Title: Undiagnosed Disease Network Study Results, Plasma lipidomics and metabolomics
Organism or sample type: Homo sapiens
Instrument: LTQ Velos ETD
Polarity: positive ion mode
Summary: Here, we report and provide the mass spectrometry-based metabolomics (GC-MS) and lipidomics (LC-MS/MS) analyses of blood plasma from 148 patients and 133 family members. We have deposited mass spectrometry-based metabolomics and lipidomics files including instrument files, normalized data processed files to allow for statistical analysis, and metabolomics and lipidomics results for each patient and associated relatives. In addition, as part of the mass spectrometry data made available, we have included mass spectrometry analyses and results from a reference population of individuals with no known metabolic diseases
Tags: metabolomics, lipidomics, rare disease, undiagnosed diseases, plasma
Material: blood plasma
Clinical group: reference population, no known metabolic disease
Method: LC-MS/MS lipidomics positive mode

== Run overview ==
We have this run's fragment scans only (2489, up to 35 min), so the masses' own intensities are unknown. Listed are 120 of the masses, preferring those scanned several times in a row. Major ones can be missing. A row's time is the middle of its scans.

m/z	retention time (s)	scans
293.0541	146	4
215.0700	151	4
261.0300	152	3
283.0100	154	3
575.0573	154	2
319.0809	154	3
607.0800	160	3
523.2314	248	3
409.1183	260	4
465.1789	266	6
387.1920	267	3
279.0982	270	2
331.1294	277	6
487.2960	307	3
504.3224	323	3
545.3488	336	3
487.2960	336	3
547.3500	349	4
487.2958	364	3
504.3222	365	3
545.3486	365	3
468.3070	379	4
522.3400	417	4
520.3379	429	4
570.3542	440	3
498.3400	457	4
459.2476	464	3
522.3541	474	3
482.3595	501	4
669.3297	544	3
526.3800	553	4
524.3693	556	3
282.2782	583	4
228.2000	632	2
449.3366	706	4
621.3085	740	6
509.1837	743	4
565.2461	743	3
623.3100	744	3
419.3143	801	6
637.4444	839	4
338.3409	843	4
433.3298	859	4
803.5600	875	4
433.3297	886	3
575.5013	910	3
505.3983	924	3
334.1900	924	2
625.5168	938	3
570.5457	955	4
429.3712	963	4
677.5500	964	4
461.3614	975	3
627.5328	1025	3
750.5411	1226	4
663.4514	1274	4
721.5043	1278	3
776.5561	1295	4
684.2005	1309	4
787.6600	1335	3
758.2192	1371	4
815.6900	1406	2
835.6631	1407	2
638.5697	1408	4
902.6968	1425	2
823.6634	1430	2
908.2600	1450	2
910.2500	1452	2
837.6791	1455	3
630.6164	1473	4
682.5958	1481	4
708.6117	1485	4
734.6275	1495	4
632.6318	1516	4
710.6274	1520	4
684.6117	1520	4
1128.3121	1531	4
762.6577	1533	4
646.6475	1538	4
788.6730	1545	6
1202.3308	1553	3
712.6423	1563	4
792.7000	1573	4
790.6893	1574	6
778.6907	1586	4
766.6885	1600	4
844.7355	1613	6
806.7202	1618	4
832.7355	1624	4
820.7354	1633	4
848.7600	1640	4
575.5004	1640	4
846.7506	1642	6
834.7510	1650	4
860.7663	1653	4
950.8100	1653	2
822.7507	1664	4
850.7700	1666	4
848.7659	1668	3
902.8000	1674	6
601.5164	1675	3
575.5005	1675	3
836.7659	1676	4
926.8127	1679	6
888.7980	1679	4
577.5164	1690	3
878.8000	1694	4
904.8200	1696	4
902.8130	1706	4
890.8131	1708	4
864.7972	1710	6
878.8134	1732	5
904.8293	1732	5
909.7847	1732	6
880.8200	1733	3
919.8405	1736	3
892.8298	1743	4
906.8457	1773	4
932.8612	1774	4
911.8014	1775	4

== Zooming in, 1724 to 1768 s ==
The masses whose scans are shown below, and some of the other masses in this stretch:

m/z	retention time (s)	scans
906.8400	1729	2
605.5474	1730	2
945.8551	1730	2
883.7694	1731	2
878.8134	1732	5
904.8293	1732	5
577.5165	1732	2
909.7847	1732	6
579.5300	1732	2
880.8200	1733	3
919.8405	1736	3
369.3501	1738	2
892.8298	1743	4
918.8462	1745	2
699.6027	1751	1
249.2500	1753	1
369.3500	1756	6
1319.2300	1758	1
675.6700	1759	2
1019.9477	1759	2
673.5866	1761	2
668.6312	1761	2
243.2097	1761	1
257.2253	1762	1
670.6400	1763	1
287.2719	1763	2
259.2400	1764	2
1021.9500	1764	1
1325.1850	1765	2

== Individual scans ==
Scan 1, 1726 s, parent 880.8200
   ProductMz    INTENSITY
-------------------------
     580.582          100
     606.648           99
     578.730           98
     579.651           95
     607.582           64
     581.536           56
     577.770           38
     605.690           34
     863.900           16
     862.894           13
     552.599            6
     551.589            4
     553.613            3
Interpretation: Ion formula probably C55H108NO6+. What was isolated is the M+2 isotope of that ion.

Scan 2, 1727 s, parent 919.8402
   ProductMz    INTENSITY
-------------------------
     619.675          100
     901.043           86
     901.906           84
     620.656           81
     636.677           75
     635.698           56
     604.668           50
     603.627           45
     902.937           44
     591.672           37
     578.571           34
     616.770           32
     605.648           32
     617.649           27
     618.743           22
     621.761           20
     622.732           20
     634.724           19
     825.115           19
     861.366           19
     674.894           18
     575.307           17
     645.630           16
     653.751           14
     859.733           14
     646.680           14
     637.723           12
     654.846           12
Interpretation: The ion is C57H111N2O6+. Another ion of the same compound would help confirm this.

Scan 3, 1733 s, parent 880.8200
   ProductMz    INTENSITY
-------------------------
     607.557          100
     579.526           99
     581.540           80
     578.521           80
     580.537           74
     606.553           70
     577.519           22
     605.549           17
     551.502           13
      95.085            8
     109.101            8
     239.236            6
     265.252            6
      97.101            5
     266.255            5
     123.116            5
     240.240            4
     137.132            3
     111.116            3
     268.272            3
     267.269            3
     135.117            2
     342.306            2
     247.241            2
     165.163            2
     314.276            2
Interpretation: The ion is C55H108NO6+. What was isolated is the M+2 isotope of that ion.

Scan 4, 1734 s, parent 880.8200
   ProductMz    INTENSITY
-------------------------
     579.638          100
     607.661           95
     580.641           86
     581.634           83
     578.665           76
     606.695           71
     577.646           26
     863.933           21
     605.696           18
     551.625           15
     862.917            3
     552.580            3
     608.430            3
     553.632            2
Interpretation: Ion formula probably C55H108NO6+. What was isolated is the M+2 isotope of that ion.

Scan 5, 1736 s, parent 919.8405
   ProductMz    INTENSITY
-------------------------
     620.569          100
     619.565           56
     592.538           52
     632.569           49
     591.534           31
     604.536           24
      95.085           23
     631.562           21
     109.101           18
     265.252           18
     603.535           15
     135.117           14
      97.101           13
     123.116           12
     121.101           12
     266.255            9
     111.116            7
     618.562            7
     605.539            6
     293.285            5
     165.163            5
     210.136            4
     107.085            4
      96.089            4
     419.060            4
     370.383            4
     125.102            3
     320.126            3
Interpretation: Ion formula probably C57H111N2O6+. Another ion of the same compound would help confirm this. Confidence 0.88.
Peak formulas, by exact mass: m/z 631.562 C36H75N2O6+ | m/z 619.565 C40H75O4+ | m/z 603.535 C39H71O4+ | m/z 591.534 C38H71O4+ | m/z 265.252 C18H33O+ | m/z 165.163 C12H21+ | m/z 135.117 C10H15+ | m/z 123.116 C9H15+ | m/z 121.101 C9H13+ | m/z 111.116 C8H15+ | m/z 109.101 C8H13+ | m/z 107.085 C8H11+ | m/z 97.101 C7H13+ | m/z 95.085 C7H11+

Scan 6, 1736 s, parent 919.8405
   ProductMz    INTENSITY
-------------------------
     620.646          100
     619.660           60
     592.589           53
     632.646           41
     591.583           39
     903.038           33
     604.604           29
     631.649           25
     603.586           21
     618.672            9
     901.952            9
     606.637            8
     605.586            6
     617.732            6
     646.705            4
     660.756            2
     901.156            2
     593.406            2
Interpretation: Ion formula probably C57H111N2O6+. Another ion of the same compound would help confirm this. Confidence 0.62.
Peak formulas, by exact mass: m/z 631.649 C42H83N2O+ | m/z 605.586 C40H77O3+ | m/z 604.604 C40H78NO2+ | m/z 591.583 C38H75N2O2+

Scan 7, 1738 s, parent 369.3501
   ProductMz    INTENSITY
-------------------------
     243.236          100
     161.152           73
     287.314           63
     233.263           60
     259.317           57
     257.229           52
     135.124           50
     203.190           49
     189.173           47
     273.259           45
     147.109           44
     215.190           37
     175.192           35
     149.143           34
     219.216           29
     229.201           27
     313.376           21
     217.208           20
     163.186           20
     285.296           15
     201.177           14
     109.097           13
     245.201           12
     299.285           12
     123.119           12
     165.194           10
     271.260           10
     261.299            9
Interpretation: Ion formula probably C27H45+. This scan alone may not settle the call. Much of the strong signal is not assigned to this ion.

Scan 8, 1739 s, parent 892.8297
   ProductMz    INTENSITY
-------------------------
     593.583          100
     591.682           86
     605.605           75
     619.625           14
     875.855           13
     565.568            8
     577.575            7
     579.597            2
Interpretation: Ion formula probably C56H110NO6+.

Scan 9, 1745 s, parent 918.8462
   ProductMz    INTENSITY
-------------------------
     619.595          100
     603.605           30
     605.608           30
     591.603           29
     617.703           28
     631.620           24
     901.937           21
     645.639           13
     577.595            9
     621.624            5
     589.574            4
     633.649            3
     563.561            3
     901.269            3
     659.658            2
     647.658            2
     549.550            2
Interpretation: Ion formula probably C58H112NO6+.

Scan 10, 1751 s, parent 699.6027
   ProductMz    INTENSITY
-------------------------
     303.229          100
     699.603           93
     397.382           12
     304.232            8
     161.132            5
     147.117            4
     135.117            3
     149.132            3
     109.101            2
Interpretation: Likely SE 29:1/18:2, CCCCCC=CCC=CCCCCCCCC(=O)OC1CCC2(C)C(=CCC3C2CCC2(C)C(C(C)CCC(CC)C(C)C)CCC32)C1 or a close isomer (C47H80O2, [M+Na]+). Confidence 0.79.
Peak formulas, by exact mass: m/z 699.603 C47H80NaO2+ precursor | m/z 397.382 C29H49+ | m/z 303.229 C18H32NaO2+ | m/z 161.132 C12H17+ | m/z 147.117 C11H15+

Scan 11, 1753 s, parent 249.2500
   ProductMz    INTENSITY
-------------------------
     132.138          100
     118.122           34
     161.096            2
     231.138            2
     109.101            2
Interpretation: No formula scored well. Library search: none.

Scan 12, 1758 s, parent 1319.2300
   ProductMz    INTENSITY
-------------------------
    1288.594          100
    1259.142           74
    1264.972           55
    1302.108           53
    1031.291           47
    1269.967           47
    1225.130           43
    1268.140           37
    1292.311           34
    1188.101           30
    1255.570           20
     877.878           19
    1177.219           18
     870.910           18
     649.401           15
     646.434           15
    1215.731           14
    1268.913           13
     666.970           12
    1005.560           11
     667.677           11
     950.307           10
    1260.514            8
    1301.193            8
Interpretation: The ion is C90H160NO4+. Another ion of the same compound would help confirm this.

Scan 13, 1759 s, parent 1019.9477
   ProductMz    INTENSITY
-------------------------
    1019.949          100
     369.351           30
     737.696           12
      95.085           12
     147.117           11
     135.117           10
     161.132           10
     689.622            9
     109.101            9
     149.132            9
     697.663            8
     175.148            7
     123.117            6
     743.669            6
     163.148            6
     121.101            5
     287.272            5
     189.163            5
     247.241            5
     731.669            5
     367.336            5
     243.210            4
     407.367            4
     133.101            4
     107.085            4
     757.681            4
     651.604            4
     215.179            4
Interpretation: Tentatively CC(C)CCCC(C)C1CCC2C3CC=C4CC(CCCCCCCCC=CCCCCCCCC(=O)OC5CCC6(C)C(=CCC7C6CCC6(C)C(C(C)CCCC(C)C)CCC76)C5)CCC4(C)C3CCC12C or a related isomer (C72H122O2, [M+H]+). Confidence 0.50.
Peak formulas, by exact mass: m/z 1019.949 C72H123O2+ precursor | m/z 757.681 C53H89O2+ | m/z 743.669 C52H87O2+ | m/z 737.696 C54H89+ | m/z 731.669 C51H87O2+ | m/z 697.663 C51H85+ | m/z 689.622 C48H81O2+ | m/z 651.604 C45H79O2+ | m/z 407.367 C30H47+ | m/z 369.351 C27H45+ | m/z 367.336 C27H43+ | m/z 287.272 C21H35+ | m/z 247.241 C18H31+ | m/z 243.210 C18H27+ | m/z 215.179 C16H23+ | m/z 189.163 C14H21+ | m/z 175.148 C13H19+ | m/z 163.148 C12H19+ | m/z 161.132 C12H17+ | m/z 149.132 C11H17+ | m/z 147.117 C11H15+ | m/z 135.117 C10H15+ | m/z 133.101 C10H13+ | m/z 123.117 C9H15+ | m/z 121.101 C9H13+ | m/z 109.101 C8H13+ | m/z 107.085 C8H11+ | m/z 95.085 C7H11+
Candidates for C72H122O2 [M+H]+, with the chance of each: CC(C)CCCC(C)C1CCC2C3CC=C4CC(CCCCCCCCC=CCCCCCCCC(=O)OC5CCC6(C)C(=CCC7C6CCC6(C)C(C(C)CCCC(C)C)CCC76)C5)CCC4(C)C3CCC12C, p=40% | not listed, p=60%

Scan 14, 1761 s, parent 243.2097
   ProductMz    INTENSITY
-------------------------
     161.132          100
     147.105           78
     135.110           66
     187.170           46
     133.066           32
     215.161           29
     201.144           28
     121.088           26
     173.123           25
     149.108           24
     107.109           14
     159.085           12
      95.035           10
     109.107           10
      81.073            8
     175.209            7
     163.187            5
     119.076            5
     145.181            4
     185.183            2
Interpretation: Small ions: 161.132 C12H17+. No formula scored well. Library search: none.

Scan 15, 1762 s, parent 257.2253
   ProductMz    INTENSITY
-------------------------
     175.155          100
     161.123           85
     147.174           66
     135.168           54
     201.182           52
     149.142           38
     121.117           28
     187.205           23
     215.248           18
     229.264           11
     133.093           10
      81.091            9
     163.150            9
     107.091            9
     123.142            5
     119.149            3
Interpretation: The ion is C19H29+. This scan alone may not settle the call. Much of the strong signal is not assigned to this ion.

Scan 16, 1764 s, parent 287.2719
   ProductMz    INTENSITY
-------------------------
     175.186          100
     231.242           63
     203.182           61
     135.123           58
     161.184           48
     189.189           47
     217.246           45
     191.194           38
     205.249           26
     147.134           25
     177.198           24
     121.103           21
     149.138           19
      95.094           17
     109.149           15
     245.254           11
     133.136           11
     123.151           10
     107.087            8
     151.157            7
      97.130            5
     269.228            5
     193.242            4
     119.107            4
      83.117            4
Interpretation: The ion is C21H35+. This scan alone may not settle the call. Much of the strong signal is not assigned to this ion.

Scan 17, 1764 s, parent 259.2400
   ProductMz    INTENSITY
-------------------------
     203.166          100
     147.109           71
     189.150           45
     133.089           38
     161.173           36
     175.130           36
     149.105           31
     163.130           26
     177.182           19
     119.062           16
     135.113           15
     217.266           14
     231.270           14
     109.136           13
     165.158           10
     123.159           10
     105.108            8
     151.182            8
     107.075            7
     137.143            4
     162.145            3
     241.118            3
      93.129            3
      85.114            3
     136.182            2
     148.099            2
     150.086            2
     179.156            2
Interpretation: The ion is C19H31+. This scan alone may not settle the call. Much of the strong signal is not assigned to this ion.

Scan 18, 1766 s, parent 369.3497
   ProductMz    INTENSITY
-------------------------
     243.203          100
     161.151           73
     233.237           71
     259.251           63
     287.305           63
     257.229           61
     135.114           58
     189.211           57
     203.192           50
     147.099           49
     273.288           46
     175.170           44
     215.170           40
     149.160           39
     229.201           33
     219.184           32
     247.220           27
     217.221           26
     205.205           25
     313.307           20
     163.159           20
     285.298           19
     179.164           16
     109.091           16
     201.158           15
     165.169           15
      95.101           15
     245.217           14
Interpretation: Ion formula probably C27H45+. This scan alone may not settle the call. Much of the strong signal is not assigned to this ion.

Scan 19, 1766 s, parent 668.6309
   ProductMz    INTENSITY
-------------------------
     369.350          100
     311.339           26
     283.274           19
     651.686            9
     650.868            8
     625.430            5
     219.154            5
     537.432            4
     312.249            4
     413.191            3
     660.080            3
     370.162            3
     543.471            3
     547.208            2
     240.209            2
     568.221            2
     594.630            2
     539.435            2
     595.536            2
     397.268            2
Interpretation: Level 3: CE 18:1 | C45H78O2 | [M+NH4]+. The chain is known only by its carbons and double bonds.
Peak formulas, by exact mass: m/z 369.350 C27H45+

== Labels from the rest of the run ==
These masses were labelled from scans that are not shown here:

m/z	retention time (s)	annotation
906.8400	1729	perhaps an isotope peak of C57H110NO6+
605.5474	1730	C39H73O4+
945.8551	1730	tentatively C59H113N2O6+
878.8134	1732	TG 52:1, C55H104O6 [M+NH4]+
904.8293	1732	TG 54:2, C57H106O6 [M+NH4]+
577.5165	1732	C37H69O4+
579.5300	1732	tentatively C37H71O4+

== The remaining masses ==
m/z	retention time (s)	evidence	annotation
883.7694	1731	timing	probably [M+Na]+ of the molecule that gives 878.8134 (TG 52:1)
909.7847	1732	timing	probably [M+Na]+ of the molecule that gives 904.8293 (TG 54:2)
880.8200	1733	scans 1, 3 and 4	perhaps an isotope peak of C55H108NO6+
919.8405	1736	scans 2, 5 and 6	probably C57H111N2O6+
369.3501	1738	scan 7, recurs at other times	tentatively C27H45+ (the spectrum may be mixed) (perhaps background, or a peak's tail)
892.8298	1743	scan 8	tentatively C56H110NO6+
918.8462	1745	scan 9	tentatively C58H112NO6+
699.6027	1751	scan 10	likely SE 29:1/18:2 or an isomer, C47H80O2 [M+Na]+
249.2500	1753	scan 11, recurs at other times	not assigned (perhaps background, or a peak's tail)
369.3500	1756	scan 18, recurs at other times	tentatively C27H45+ (the spectrum may be mixed) (perhaps background, or a peak's tail)
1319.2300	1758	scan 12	probably C90H160NO4+
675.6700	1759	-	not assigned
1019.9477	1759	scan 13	tentatively CC(C)CCCC(C)C1CCC2C3CC=C4CC(CCCCCCCCC=CCCCCCCCC(=O)OC5CCC6(C)C(=CCC7C6CCC6(C)C(C(C)CCCC(C)C)CCC76)C5)CCC4(C)C3CCC12C or an isomer, C72H122O2 [M+H]+
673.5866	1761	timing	probably [M+Na]+ of the molecule that gives 668.6312 (CE 18:1)
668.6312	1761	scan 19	CE 18:1, C45H78O2 [M+NH4]+
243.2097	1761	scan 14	not assigned
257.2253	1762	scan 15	probably C19H29+ (the spectrum may be mixed)
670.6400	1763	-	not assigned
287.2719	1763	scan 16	probably C21H35+ (the spectrum may be mixed)
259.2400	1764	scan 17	probably C19H31+ (the spectrum may be mixed)
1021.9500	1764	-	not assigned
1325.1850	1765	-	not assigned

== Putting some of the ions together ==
- At 1732 s, 2 masses probably come from one molecule, TG 52:1 (C55H104O6): 878.8134 [M+NH4]+ and 883.7694 [M+Na]+.
- At 1732 s, 2 masses probably come from one molecule, TG 54:2 (C57H106O6): 904.8293 [M+NH4]+ and 909.7847 [M+Na]+.
- At 1761 s, 2 masses probably come from one molecule, CE 18:1 (C45H78O2): 668.6312 [M+NH4]+ and 673.5866 [M+Na]+.